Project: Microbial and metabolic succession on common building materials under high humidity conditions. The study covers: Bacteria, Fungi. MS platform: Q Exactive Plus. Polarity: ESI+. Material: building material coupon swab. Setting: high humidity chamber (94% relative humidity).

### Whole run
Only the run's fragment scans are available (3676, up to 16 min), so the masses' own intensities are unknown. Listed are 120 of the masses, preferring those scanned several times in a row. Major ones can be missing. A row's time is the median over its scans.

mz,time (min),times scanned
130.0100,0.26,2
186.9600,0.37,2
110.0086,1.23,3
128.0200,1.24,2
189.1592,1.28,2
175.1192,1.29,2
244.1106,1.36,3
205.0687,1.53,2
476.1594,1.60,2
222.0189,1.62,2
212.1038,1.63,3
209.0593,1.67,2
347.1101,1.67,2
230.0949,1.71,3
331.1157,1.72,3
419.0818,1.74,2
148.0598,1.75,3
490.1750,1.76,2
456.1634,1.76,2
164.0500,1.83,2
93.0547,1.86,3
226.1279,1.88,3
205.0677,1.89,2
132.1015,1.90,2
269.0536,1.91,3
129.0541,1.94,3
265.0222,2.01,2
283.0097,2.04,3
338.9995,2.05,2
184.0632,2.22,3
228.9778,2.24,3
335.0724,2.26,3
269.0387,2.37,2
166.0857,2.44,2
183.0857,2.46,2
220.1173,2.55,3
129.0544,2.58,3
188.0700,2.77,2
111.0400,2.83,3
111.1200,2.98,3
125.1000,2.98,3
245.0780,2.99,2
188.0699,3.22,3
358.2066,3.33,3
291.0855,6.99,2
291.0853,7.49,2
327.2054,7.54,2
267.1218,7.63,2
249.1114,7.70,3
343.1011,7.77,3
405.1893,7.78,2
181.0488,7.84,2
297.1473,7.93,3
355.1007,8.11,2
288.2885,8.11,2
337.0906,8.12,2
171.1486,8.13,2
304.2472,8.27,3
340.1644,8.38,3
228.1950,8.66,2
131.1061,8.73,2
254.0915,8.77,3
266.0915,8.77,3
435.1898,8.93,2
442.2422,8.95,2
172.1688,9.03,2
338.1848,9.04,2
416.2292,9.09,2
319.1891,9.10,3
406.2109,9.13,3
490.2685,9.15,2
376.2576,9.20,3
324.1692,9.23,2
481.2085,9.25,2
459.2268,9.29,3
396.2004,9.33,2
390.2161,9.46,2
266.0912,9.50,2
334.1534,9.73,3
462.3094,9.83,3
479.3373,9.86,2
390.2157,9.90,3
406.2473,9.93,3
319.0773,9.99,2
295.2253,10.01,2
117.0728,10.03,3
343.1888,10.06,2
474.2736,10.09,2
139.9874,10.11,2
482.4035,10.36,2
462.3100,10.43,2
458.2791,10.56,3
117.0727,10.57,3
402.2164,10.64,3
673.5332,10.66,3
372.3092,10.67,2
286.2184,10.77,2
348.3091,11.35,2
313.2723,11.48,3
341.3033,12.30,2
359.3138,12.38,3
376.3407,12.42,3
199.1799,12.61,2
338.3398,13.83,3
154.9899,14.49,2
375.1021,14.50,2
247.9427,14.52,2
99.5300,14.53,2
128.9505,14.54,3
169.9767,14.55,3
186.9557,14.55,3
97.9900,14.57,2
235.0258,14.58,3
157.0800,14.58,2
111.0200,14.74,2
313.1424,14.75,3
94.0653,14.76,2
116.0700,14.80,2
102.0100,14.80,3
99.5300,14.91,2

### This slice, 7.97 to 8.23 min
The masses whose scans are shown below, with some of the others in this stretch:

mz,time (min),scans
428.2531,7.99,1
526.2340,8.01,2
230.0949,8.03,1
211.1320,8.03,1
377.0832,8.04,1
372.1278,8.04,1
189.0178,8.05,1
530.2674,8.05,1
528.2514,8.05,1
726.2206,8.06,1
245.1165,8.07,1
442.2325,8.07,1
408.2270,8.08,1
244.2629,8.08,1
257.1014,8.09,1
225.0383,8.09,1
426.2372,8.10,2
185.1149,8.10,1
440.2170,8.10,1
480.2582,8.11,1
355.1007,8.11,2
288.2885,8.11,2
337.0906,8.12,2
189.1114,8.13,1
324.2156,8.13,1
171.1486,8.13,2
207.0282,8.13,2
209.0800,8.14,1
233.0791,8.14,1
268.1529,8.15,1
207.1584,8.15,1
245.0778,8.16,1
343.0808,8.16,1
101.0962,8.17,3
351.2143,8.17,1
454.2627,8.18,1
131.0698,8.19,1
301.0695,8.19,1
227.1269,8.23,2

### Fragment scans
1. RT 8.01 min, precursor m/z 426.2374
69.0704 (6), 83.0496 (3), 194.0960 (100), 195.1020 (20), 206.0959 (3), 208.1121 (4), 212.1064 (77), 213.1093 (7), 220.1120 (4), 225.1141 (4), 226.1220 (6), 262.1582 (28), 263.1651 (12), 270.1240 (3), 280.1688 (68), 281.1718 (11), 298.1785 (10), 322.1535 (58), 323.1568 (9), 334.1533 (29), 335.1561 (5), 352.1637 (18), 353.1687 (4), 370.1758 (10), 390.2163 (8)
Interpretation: Ion C24H32N3O4+, likely [M+H]+ of C24H31N3O4; structure open. Estimated probability 0.98. Likely class: Carboxylic acids and derivatives.

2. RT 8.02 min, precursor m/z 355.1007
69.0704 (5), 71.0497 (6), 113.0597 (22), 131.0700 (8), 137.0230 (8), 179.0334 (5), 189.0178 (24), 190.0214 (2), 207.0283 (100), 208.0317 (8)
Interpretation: Ion C16H19O9+, likely [M+H]+ of C16H18O9; structure open. Estimated probability 0.96.

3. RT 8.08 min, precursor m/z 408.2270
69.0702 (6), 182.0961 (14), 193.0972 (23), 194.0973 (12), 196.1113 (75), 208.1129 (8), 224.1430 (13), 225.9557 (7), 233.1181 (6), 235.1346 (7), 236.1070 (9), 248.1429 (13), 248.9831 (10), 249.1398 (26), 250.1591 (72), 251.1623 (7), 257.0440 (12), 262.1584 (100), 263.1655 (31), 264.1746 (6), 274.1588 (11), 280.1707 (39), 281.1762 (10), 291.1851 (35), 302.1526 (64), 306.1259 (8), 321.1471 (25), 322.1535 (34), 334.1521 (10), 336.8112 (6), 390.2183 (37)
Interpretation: Ion C24H30N3O3+, likely [M+H]+ of C24H29N3O3; structure open. Estimated probability 0.91.

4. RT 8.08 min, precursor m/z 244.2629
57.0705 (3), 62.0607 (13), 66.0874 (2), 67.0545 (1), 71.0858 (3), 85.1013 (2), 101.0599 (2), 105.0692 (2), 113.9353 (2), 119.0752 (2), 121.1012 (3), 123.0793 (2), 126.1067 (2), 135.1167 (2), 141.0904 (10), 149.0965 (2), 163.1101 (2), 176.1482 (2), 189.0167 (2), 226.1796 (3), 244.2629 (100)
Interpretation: Composition C15H34NO+; not identified further.

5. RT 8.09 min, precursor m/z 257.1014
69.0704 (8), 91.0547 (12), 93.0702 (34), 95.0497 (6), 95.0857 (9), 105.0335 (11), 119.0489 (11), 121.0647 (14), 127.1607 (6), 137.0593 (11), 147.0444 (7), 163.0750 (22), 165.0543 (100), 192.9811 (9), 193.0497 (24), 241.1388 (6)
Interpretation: Ion C12H17O6+, likely [M+H]+ of C12H16O6; structure open. Estimated probability 0.95.

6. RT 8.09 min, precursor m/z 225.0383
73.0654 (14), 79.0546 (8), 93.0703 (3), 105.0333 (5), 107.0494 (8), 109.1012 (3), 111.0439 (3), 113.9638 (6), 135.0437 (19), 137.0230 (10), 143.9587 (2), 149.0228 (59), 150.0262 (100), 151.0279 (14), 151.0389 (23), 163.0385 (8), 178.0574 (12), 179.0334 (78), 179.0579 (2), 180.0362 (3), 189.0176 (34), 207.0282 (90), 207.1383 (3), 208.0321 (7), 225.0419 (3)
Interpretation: Assigned ions: 207.0282 C10H7O5+, 179.0334 C9H7O4+. Ion C10H9O6+, likely [M+H]+ of C10H8O6; structure open. Estimated probability 0.99.

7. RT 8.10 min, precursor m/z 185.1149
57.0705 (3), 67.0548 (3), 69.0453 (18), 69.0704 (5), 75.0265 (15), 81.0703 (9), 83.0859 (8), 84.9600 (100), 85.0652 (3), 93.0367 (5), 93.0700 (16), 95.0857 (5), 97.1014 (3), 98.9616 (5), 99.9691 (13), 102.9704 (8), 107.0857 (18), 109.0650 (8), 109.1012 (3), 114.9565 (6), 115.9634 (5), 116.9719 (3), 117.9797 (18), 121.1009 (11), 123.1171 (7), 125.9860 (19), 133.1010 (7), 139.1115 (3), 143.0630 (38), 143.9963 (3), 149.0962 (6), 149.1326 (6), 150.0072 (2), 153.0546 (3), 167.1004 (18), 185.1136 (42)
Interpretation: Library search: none. No formula scored well. Fragments with one fitting formula: 109.0650 C7H9O+.

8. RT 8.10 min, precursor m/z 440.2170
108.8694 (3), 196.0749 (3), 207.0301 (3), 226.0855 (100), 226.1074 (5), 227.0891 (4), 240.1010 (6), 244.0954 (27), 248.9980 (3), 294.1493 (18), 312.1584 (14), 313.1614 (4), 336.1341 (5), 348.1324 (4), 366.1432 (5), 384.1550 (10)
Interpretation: Fragments: 294.1493 C19H20NO2+, 244.0954 C14H14NO3+, 226.0855 C14H12NO2+. Composition C24H30N3O5+; not identified further. Estimated probability 0.95.

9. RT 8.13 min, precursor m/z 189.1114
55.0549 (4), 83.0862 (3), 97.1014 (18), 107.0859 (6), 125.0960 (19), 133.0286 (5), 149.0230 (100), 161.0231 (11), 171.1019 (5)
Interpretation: Peaks explained: 125.0960 C8H13O+, 107.0859 C8H11+, 97.1014 C7H13+. Tentatively Azelaic acid, O=C(O)CCCCCCCC(=O)O (C9H16O4, [M+H]+). Much of the strong signal is not assigned to this ion.

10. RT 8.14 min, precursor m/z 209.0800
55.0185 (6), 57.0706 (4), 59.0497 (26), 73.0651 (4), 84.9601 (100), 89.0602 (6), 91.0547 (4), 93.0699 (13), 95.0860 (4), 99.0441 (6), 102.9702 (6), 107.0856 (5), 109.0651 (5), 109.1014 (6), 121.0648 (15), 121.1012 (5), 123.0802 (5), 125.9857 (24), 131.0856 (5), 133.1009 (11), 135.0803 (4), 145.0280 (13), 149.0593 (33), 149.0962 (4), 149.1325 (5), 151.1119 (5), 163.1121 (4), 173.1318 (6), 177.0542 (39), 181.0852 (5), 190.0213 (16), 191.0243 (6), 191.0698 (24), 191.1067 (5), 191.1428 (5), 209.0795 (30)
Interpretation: Peaks explained: 177.0542 C10H9O3+, 149.0593 C9H9O2+. Composition C11H13O4+; not identified further. Estimated probability 1.00.
Possible structures for C11H12O4 [M+H]+ (probability):
  Sinapaldehyde, COc1cc(C=CC=O)cc(OC)c1O (19%)
  Methyl ferulate, COC(=O)C=Cc1ccc(O)c(OC)c1 (6%)
  none of these (75%)

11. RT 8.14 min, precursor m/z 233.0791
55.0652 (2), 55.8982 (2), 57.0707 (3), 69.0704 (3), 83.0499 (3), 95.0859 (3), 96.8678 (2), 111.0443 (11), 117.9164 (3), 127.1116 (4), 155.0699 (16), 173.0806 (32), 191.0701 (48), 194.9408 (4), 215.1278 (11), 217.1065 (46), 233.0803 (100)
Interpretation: Assigned ions: 191.0701 C11H11O3+, 111.0443 C6H7O2+, 83.0499 C5H7O+, 69.0704 C5H9+. Ion C13H13O4+, likely [M+H]+ of C13H12O4; structure open.

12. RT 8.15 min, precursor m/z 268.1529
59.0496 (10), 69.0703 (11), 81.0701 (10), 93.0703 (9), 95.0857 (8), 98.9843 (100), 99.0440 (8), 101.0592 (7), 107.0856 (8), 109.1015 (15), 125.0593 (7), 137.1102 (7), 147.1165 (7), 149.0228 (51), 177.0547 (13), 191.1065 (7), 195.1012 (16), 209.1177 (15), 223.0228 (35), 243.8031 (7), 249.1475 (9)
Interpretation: Tentative composition C14H22NO4+. This ion alone may not settle the call. Much of the strong signal is not assigned to this ion.

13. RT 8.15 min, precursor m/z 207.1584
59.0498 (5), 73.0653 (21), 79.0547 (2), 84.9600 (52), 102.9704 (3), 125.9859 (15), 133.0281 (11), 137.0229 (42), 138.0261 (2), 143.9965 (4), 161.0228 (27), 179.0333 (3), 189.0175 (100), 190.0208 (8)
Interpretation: Composition C10H23O4+; not identified further. A better scan would help confirm this. Much of the strong signal is not assigned to this ion.

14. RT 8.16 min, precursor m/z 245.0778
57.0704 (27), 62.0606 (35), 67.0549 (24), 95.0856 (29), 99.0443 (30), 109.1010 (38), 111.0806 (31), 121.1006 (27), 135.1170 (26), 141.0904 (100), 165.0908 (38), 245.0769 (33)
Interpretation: Fragments: 141.0904 C8H13O2+, 109.1010 C8H13+. Ion C12H14NaO4+, likely [M+Na]+ of C12H14O4; structure open. Estimated probability 0.74.
Possible structures for C12H14O4 [M+Na]+ (probability):
  dimecrotic acid, COc1ccc(C(C)=CC(=O)O)c(OC)c1 (44%)
  none of these (56%)

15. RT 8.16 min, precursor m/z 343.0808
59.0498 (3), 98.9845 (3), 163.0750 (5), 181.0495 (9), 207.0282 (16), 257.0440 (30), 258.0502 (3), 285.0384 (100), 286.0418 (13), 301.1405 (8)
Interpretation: Assigned product ions: 285.0384 C15H9O6+, 257.0440 C14H9O5+, 207.0282 C10H7O5+, 181.0495 C9H9O4+, 163.0750 C10H11O2+. Ion C18H15O7+, likely [M+H]+ of C18H14O7; structure open. Estimated probability 0.74.

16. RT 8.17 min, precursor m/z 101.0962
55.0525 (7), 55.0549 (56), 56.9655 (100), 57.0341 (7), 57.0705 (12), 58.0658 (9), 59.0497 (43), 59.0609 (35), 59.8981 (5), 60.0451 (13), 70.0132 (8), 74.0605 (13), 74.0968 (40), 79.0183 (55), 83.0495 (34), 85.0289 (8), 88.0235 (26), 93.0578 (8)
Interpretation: Tentative composition C6H13O+. A better scan would help confirm this. Much of the strong signal is not assigned to this ion.

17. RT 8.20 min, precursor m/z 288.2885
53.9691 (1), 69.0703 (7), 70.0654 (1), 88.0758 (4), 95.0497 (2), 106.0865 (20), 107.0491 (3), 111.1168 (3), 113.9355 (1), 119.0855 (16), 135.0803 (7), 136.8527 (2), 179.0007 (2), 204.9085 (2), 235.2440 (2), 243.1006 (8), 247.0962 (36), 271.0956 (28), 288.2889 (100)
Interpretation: Composition C17H38NO2+; not identified further.

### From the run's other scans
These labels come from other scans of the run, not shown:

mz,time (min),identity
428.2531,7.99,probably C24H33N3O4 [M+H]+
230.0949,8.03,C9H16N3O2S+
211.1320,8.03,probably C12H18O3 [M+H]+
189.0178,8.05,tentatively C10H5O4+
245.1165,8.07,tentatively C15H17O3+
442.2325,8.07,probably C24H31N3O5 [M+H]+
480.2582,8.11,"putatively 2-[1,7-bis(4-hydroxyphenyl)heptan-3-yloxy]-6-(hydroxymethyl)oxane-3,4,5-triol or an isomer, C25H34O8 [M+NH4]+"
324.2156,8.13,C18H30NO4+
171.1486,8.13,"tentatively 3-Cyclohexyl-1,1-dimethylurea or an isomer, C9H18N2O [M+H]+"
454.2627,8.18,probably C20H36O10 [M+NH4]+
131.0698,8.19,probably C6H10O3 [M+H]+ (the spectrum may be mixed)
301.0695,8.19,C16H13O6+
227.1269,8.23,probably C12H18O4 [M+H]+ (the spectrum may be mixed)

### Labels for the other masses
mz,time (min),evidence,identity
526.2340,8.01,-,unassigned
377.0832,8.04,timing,probably [M+Na]+ of the molecule that gives 355.1007 (C16H18O9)
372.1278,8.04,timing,probably [M+NH4]+ of the molecule that gives 355.1007 (C16H18O9)
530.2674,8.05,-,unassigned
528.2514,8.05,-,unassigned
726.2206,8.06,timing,probably [2M+NH4]+ of the molecule that gives 355.1007 (C16H18O9)
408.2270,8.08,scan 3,probably C24H29N3O3 [M+H]+
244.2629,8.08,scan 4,probably C15H34NO+
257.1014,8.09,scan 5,probably C12H16O6 [M+H]+
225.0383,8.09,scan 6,probably C10H8O6 [M+H]+
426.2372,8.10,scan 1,probably C24H31N3O4 [M+H]+
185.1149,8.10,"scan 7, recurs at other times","unassigned (perhaps background, or a peak's tail)"
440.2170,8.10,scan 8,C24H30N3O5+
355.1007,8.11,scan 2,probably C16H18O9 [M+H]+
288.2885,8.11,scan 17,probably C17H38NO2+
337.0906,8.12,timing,probably [M+H-H2O]+ of the molecule that gives 355.1007 (C16H18O9)
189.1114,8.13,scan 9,"tentatively Azelaic acid, C9H16O4 [M+H]+ (the spectrum may be mixed)"
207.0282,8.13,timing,probably [M+H-H2O]+ of the molecule that gives 225.0383 (C10H8O6)
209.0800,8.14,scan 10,C11H13O4+
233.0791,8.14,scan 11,probably C13H12O4 [M+H]+
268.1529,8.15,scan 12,tentatively C14H22NO4+ (the spectrum may be mixed)
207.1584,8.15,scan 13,probably C10H23O4+ (the spectrum may be mixed)
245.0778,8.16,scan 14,probably C12H14O4 [M+Na]+
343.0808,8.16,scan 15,probably C18H14O7 [M+H]+
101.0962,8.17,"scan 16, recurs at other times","tentatively C6H13O+ (the spectrum may be mixed) (perhaps background, or a peak's tail)"
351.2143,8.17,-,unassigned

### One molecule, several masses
- At 8.09 min, 2 masses probably come from one molecule, C10H8O6: 225.0383 [M+H]+ and 207.0282 [M+H-H2O]+.
- At 8.11 min, 5 masses probably come from one molecule, C16H18O9: 355.1007 [M+H]+, 377.0832 [M+Na]+, 372.1278 [M+NH4]+, 337.0906 [M+H-H2O]+ and 726.2206 [2M+NH4]+.